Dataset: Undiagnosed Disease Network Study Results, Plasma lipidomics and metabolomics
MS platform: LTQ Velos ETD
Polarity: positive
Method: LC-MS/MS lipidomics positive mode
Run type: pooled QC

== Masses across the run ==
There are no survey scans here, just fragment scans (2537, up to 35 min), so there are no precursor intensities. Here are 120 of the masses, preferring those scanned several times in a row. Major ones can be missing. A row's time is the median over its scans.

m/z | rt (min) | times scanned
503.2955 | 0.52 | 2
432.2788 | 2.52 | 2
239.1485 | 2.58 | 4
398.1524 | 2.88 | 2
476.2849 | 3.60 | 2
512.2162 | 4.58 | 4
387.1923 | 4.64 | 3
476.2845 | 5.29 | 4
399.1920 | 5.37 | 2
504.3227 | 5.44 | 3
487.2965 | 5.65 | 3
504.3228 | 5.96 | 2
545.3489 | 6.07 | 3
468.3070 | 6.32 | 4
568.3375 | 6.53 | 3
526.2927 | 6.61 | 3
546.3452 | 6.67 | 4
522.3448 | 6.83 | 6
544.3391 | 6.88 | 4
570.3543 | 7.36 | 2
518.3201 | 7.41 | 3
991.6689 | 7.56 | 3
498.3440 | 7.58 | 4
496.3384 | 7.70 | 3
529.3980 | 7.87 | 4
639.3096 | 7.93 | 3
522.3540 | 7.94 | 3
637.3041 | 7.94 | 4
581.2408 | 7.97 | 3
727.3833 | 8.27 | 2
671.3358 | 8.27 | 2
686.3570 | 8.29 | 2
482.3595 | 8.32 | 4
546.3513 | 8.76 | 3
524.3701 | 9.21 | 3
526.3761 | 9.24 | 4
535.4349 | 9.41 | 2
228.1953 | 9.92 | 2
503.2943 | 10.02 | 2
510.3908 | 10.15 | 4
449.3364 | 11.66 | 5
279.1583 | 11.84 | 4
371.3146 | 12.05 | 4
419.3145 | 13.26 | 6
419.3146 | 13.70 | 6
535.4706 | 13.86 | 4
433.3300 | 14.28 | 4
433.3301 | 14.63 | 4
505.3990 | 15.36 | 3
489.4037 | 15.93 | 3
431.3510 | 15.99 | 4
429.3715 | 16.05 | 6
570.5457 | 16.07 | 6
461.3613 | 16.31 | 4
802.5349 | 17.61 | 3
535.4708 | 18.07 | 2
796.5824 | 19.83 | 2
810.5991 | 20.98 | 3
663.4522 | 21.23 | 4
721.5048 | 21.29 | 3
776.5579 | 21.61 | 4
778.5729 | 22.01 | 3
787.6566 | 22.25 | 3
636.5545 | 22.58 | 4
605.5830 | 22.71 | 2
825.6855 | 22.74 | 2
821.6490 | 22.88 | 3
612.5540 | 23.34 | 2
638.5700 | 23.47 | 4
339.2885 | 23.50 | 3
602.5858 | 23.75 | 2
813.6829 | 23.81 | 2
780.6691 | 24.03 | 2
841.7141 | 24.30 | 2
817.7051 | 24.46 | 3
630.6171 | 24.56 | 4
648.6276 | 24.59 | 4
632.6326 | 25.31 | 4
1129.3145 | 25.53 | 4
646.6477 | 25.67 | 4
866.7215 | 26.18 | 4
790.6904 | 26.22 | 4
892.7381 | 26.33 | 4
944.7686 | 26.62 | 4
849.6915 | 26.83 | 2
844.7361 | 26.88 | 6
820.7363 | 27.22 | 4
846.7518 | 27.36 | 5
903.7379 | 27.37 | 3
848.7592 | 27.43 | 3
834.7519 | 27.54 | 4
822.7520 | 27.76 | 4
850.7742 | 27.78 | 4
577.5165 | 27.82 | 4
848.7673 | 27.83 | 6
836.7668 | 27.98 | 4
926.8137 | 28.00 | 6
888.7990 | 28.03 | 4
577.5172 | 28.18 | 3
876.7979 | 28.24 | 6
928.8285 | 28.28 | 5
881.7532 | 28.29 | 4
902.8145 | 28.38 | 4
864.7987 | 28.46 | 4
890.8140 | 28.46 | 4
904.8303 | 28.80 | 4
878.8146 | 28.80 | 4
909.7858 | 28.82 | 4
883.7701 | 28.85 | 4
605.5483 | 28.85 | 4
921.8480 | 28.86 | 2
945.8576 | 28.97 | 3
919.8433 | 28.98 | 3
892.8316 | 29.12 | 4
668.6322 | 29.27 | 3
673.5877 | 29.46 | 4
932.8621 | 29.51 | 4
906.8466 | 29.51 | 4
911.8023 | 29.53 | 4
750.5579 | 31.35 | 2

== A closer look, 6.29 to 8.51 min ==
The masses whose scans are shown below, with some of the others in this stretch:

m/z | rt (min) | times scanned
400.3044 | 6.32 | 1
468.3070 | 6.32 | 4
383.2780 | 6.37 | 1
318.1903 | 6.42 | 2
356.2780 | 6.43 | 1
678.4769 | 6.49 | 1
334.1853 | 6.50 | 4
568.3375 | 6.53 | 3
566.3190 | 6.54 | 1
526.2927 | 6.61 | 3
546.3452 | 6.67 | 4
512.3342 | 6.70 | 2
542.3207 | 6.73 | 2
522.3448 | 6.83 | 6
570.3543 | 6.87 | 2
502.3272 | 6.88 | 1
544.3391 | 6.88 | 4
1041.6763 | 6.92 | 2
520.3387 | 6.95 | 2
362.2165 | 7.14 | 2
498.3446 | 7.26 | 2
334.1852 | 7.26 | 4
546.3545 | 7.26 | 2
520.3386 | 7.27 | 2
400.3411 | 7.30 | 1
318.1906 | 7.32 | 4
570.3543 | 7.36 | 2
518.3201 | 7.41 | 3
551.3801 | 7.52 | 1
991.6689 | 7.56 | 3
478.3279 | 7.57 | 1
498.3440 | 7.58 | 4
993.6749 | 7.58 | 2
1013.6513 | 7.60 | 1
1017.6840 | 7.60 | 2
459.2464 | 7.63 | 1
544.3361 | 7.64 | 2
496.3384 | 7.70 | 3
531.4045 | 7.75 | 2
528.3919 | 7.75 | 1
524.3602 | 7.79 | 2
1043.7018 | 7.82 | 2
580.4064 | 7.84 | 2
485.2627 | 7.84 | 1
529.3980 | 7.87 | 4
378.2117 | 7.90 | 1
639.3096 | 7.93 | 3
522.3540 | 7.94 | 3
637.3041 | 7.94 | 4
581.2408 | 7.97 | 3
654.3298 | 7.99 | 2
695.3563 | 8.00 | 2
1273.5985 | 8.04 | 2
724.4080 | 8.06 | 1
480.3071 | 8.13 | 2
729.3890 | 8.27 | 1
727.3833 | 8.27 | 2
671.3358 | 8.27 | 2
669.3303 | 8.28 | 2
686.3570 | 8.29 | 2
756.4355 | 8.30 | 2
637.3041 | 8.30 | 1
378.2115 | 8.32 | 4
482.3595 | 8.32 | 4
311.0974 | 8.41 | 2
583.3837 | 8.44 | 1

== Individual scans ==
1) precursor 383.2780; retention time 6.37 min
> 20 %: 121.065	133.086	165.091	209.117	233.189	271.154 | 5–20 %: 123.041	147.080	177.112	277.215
Likely Triton X-45(n=4), CC(C)(C)CC(C)(C)c1ccc(OCCOCCOCCOCCO)cc1 (C22H38O5, [M+H]+). Confidence 0.74. Likely class: Benzene and substituted derivatives.
Peaks:
  121.065 = C8H9O+
  147.080 = C10H11O+
  165.091 = C10H13O2+
  209.117 = C12H17O3+ (loss of C10H22O2)
  233.189 = C16H25O+ (piece *CCOc1ccc(C(C)(C)CC(C)(C)C)cc1)
  271.154 = C14H23O5+ (piece *c1ccc(OCCOCCOCCOCCO)cc1)
  277.215 = C18H29O2+ (piece *CCOCCOc1ccc(C(C)(C)CC(C)(C)C)cc1)
Possible structures for C22H38O5 [M+H]+ (probability):
  Triton X-45(n=4), CC(C)(C)CC(C)(C)c1ccc(OCCOCCOCCOCCO)cc1, p=0.74
  other, p=0.26

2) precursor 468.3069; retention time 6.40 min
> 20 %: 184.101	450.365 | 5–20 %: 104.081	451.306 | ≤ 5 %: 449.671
Ion formula probably C22H47NO7P+. Some main peaks are unassigned, so the spectrum may be mixed.

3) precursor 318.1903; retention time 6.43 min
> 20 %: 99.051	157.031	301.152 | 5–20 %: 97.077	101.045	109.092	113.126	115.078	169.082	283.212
Ion formula C15H28NO6+; adduct and structure open. This scan alone may not settle the call.

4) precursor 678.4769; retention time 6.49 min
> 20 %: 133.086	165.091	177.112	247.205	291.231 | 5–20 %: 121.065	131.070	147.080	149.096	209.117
[M+NH4]+ of C35H64O11; a weak lead is CCCCCCCCCc1ccc(OCCOCCOCCOCCOCCOCCOCCOCCOCCOCCO)cc1 or something close to it. Confidence 0.53. Likely class: Phenol ethers.
Peaks:
  121.065 = C8H9O+
  131.070 = C6H11O3+
  133.086 = C6H13O3+
  147.080 = C10H11O+
  149.096 = C10H13O+
  165.091 = C10H13O2+
  177.112 = C8H17O4+
  209.117 = C12H17O3+
  247.205 = C17H27O+
  291.231 = C19H31O2+
Possible structures for C35H64O11 [M+NH4]+ (probability):
  CCCCCCCCCc1ccc(OCCOCCOCCOCCOCCOCCOCCOCCOCCOCCO)cc1, p=0.34
  CC(C)CC(C)CC(C)c1ccc(OCCOCCOCCOCCOCCOCCOCCOCCOCCOCCO)cc1, p=0.06
  CCC(C)CCC(CC)c1ccc(OCCOCCOCCOCCOCCOCCOCCOCCOCCOCCO)cc1, p=0.06
  CCCCCCC(C)(C)c1ccc(OCCOCCOCCOCCOCCOCCOCCOCCOCCOCCO)cc1, p=0.04
  CC(C)CCCCCCc1ccc(OCCOCCOCCOCCOCCOCCOCCOCCOCCOCCO)cc1, p=0.03
  other, p=0.47

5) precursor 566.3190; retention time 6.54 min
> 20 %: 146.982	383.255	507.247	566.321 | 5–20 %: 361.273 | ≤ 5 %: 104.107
Probably LPC 20:4, C28H50NO7P, as [M+Na]+. Confidence 0.85.
Peaks:
  146.982 = C2H5NaO4P+
  361.273 = C23H37O3+
  507.247 = C25H41NaO7P+ (loss of C3H9N)
  566.321 = precursor

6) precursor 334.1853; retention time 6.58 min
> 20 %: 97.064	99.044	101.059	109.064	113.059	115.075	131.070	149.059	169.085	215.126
Ion formula probably C15H28NO7+. The call may need more than this one scan. Confidence 0.81.
Peaks:
  97.064 = C6H9O+
  99.044 = C5H7O2+
  101.059 = C5H9O2+
  113.059 = C6H9O2+
  115.075 = C6H11O2+
  131.070 = C6H11O3+
  149.059 = C9H9O2+
  169.085 = C9H13O3+ (loss of C6H15NO4)

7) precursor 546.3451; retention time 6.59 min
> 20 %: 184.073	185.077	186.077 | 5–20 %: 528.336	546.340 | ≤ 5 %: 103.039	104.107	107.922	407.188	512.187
Ion formula probably C28H51NO7P+. What was isolated is the M+2 isotope of that ion. Confidence 0.60.

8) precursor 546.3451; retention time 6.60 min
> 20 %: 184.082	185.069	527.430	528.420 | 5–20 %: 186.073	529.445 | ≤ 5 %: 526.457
Ion formula probably C28H51NO7P+. What was isolated is the M+2 isotope of that ion.

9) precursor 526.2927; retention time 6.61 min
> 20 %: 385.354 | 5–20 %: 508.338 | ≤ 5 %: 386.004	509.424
Ion formula C27H45NO7P+; adduct and structure open. This scan alone may not settle the call. Some main peaks are unassigned, so the spectrum may be mixed.

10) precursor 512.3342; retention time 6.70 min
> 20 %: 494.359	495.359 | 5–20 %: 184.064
Ion formula C24H51NO8P+; adduct and structure open. This scan alone may not settle the call. Some main peaks are unassigned, so the spectrum may be mixed.

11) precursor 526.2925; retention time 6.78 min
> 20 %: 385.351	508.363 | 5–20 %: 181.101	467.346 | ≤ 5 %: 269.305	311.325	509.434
Ion formula probably C30H36N7O2+. This scan alone may not settle the call.

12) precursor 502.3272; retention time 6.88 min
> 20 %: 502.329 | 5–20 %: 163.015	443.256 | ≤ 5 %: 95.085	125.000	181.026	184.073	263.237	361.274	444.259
Probably LPC O-18:4, C26H48NO6P, as [M+H]+. Confidence 0.87.
Peaks:
  95.085 = C7H11+
  125.000 = C2H6O4P+
  163.015 = C5H8O4P+
  181.026 = C5H10O5P+
  184.073 = C5H15NO4P+
  361.274 = C23H37O3+
  443.256 = C23H40O6P+ (loss of C3H9N)
  502.329 = precursor

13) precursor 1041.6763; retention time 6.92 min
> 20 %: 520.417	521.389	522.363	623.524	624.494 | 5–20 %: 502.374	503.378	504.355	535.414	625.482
Ion formula probably C52H101N2O14P2+. What was isolated is the M+2 isotope of that ion.

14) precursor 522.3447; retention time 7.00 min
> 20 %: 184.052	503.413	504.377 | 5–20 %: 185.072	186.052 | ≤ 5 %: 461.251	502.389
Ion formula probably C26H51NO7P+. What was isolated is the M+2 isotope of that ion.

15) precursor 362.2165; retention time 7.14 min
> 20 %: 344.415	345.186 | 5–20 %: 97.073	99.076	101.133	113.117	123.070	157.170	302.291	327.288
Ion formula C17H32NO7+; adduct and structure open. This scan alone may not settle the call.

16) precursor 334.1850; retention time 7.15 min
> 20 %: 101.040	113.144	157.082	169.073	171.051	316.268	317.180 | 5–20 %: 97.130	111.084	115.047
Ion formula C15H28NO7+; adduct and structure open. This scan alone may not settle the call. Some main peaks are unassigned, so the spectrum may be mixed.

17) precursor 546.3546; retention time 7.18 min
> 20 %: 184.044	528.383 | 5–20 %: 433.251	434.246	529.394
Ion formula probably C28H53NO7P+. This scan alone may not settle the call. Some main peaks are unassigned, so the spectrum may be mixed.

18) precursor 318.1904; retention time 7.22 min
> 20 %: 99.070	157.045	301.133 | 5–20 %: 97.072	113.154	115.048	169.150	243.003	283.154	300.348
Ion formula C15H28NO6+; adduct and structure open. This scan alone may not settle the call. Some main peaks are unassigned, so the spectrum may be mixed.

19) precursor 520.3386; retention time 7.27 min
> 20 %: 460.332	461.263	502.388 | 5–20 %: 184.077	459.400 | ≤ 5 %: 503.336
Ion formula probably C26H51NO7P+. This scan alone may not settle the call. Confidence 0.70.
Peaks:
  461.263 = C23H42O7P+ (loss of C3H9N)

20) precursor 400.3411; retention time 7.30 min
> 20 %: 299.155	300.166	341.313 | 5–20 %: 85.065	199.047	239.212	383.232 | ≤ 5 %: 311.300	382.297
Ion formula C23H46NO4+; adduct and structure open. This scan alone may not settle the call. Some main peaks are unassigned, so the spectrum may be mixed.

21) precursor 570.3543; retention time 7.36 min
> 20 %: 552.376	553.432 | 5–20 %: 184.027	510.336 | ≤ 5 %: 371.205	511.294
Ion formula C30H53NO7P+; adduct and structure open. This scan alone may not settle the call. Some main peaks are unassigned, so the spectrum may be mixed.

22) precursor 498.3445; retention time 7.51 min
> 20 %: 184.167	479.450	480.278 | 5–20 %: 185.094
Ion formula probably C24H51NO7P+. What was isolated is the M+2 isotope of that ion.

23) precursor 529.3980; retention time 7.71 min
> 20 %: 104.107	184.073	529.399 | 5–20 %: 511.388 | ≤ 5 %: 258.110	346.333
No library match. Formula candidates: C32H53N2O4+ 0.83; C25H58N2O7P+ 0.15. The first would be C32H52N2O4 as [M+H]+. If C32H53N2O4+: assigned ions: 511.388 C32H51N2O3+, 104.107 C5H14NO+. Mass differences fit H2O to 511.388.

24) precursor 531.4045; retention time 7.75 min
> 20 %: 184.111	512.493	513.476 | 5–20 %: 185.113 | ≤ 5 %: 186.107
Ion formula probably C33H55O5+. This scan alone may not settle the call. Some main peaks are unassigned, so the spectrum may be mixed.

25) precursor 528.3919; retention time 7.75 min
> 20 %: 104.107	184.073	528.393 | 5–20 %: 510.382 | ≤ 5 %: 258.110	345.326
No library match. No confident formula. Mass differences fit H2O to 510.382. By mass alone: 104.107 C5H14NO+. Commonly read as 104.107 (choline), though other structures fit.

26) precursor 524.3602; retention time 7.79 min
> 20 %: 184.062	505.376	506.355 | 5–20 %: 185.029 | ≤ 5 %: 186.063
Ion formula probably C26H53NO7P+. What was isolated is the M+2 isotope of that ion.

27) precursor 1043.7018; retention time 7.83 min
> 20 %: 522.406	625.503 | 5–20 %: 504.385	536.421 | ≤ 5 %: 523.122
Ion formula probably C52H105N2O14P2+. This scan alone may not settle the call. Some main peaks are unassigned, so the spectrum may be mixed.

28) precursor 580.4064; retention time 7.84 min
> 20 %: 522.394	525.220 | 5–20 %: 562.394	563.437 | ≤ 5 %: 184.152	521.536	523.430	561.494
Ion formula probably C28H59N3O7P+. This scan alone may not settle the call.

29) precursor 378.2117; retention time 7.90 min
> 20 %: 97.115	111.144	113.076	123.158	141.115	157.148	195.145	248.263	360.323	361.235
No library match. No confident formula.

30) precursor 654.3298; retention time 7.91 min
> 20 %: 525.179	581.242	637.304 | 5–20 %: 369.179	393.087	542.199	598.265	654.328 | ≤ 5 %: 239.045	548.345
Ion formula probably C33H54NO8P2+. Confidence 0.58.
Peaks:
  393.087 = C15H23O8P2+
  525.179 = C25H35O8P2+ (loss of C8H19N)
  581.242 = C29H43O8P2+ (loss of C4H11N)
  637.304 = C33H51O8P2+ (loss of NH3)
  654.328 = precursor
Possible structures for C33H50O8P2 [M+NH4]+ (probability):
  CC(C)(C)c1ccc(OP2(=O)OCC3(CO2)COP(=O)(Oc2ccc(C(C)(C)C)cc2C(C)(C)C)OC3)c(C(C)(C)C)c1, p=0.33
  other, p=0.67

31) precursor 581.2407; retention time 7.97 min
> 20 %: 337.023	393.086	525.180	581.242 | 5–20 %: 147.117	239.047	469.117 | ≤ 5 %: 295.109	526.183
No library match. Formula candidates: C23H42NaO15+ 0.30. Mass differences fit C4H8 to 525.180. By mass alone: 147.117 C11H15+.

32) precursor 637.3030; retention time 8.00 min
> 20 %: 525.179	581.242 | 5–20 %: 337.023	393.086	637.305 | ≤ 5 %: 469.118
Ion formula probably C33H51O8P2+. Another ion of the same compound would help confirm this. Confidence 0.68.
Peaks:
  337.023 = C11H15O8P2+
  393.086 = C15H23O8P2+
  469.118 = C21H27O8P2+ (loss of C12H24)
  525.179 = C25H35O8P2+ (loss of C8H16)
  581.242 = C29H43O8P2+ (loss of C4H8)
  637.305 = precursor

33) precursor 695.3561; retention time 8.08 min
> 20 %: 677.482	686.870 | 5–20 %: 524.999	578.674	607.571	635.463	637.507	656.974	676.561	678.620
Ion formula probably C35H57N2O8P2+. Another ion of the same compound would help confirm this. Some main peaks are unassigned, so the spectrum may be mixed.

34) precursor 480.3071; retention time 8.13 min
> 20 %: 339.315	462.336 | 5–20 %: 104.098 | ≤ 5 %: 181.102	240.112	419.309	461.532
Ion formula probably C23H47NO7P+. This scan alone may not settle the call. Some main peaks are unassigned, so the spectrum may be mixed.

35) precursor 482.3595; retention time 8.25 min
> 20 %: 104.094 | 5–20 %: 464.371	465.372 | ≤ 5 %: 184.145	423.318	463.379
Ion formula C24H53NO6P+; adduct and structure open. This scan alone may not settle the call. Some main peaks are unassigned, so the spectrum may be mixed.

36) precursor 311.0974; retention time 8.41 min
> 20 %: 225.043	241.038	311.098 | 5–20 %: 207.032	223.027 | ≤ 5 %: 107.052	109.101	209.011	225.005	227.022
Likely siloxane background ion. Confidence 0.95.

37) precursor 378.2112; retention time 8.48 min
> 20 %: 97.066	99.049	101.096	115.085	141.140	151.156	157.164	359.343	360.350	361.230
Ion formula probably C17H32NO8+. This scan alone may not settle the call.

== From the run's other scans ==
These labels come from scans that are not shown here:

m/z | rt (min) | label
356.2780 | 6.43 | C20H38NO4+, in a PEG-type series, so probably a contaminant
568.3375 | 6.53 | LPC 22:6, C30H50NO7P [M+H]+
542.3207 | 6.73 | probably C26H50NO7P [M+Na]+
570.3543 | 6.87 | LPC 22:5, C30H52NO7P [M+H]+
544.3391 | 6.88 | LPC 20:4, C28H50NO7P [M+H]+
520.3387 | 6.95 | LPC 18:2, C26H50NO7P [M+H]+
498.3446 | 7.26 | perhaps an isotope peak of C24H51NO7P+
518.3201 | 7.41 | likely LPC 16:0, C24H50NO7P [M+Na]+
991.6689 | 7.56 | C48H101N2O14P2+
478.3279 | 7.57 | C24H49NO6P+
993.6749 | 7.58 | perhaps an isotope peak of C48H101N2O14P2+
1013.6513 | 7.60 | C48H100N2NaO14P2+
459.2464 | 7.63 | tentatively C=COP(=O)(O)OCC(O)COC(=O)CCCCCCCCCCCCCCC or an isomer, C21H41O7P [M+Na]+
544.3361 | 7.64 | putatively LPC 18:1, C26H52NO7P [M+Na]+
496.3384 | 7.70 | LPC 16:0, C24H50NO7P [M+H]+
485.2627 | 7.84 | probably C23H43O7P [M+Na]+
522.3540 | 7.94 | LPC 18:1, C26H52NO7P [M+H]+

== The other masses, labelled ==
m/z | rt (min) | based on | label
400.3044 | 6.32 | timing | probably [M+NH4]+ of the molecule that gives 383.2780 (likely Triton X-45(n=4)), usually a lab contaminant
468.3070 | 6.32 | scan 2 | tentatively C22H47NO7P+ (the spectrum may be mixed)
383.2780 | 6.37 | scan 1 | likely Triton X-45(n=4), C22H38O5 [M+H]+, usually a lab contaminant
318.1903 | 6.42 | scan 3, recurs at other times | probably C15H28NO6+ (perhaps background, or a peak's tail)
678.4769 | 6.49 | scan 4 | tentatively CCCCCCCCCc1ccc(OCCOCCOCCOCCOCCOCCOCCOCCOCCOCCO)cc1 or an isomer, C35H64O11 [M+NH4]+, usually a lab contaminant
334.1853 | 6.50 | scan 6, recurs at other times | tentatively C15H28NO7+ (perhaps background, or a peak's tail)
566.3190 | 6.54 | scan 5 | likely LPC 20:4, C28H50NO7P [M+Na]+
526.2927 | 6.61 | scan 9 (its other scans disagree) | probably C27H45NO7P+ (the spectrum may be mixed)
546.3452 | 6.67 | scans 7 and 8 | perhaps an isotope peak of C28H51NO7P+
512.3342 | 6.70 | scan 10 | probably C24H51NO8P+ (the spectrum may be mixed)
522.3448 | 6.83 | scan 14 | perhaps an isotope peak of C26H51NO7P+
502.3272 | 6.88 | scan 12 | likely LPC O-18:4, C26H48NO6P [M+H]+
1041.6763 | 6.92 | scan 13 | perhaps an isotope peak of C52H101N2O14P2+
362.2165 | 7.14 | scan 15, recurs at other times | probably C17H32NO7+ (perhaps background, or a peak's tail)
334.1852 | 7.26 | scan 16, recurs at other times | probably C15H28NO7+ (the spectrum may be mixed) (perhaps background, or a peak's tail)
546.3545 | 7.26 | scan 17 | tentatively C28H53NO7P+ (the spectrum may be mixed)
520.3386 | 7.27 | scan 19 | tentatively C26H51NO7P+
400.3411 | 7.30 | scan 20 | probably C23H46NO4+ (the spectrum may be mixed)
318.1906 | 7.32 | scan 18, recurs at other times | probably C15H28NO6+ (the spectrum may be mixed) (perhaps background, or a peak's tail)
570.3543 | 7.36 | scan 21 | probably C30H53NO7P+ (the spectrum may be mixed)
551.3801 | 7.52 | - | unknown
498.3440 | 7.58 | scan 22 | perhaps an isotope peak of C24H51NO7P+
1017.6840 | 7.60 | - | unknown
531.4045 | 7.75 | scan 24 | tentatively C33H55O5+ (the spectrum may be mixed)
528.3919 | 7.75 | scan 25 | unknown
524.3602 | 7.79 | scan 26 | perhaps an isotope peak of C26H53NO7P+
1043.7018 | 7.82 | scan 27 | tentatively C52H105N2O14P2+ (the spectrum may be mixed)
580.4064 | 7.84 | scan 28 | tentatively C28H59N3O7P+
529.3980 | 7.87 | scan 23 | unknown
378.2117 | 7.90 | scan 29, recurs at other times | unknown (perhaps background, or a peak's tail)
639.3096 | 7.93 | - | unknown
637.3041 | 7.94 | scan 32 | tentatively C33H51O8P2+
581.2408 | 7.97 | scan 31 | unknown
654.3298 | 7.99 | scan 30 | tentatively C33H54NO8P2+
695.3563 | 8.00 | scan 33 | tentatively C35H57N2O8P2+ (the spectrum may be mixed)
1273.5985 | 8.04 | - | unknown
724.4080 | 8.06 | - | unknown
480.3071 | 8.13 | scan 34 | tentatively C23H47NO7P+ (the spectrum may be mixed)
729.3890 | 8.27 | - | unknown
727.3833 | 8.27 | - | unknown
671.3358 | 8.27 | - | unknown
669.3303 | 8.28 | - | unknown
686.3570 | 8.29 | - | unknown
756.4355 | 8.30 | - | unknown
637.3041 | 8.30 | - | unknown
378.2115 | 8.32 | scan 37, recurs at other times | tentatively C17H32NO8+ (perhaps background, or a peak's tail)
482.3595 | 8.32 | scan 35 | probably C24H53NO6P+ (the spectrum may be mixed)
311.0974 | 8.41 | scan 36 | probably a siloxane background ion
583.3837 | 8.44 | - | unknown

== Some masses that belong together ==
- At 6.37 min, 2 masses probably come from one molecule, likely Triton X-45(n=4) (C22H38O5), usually a lab contaminant: 383.2780 [M+H]+ and 400.3044 [M+NH4]+.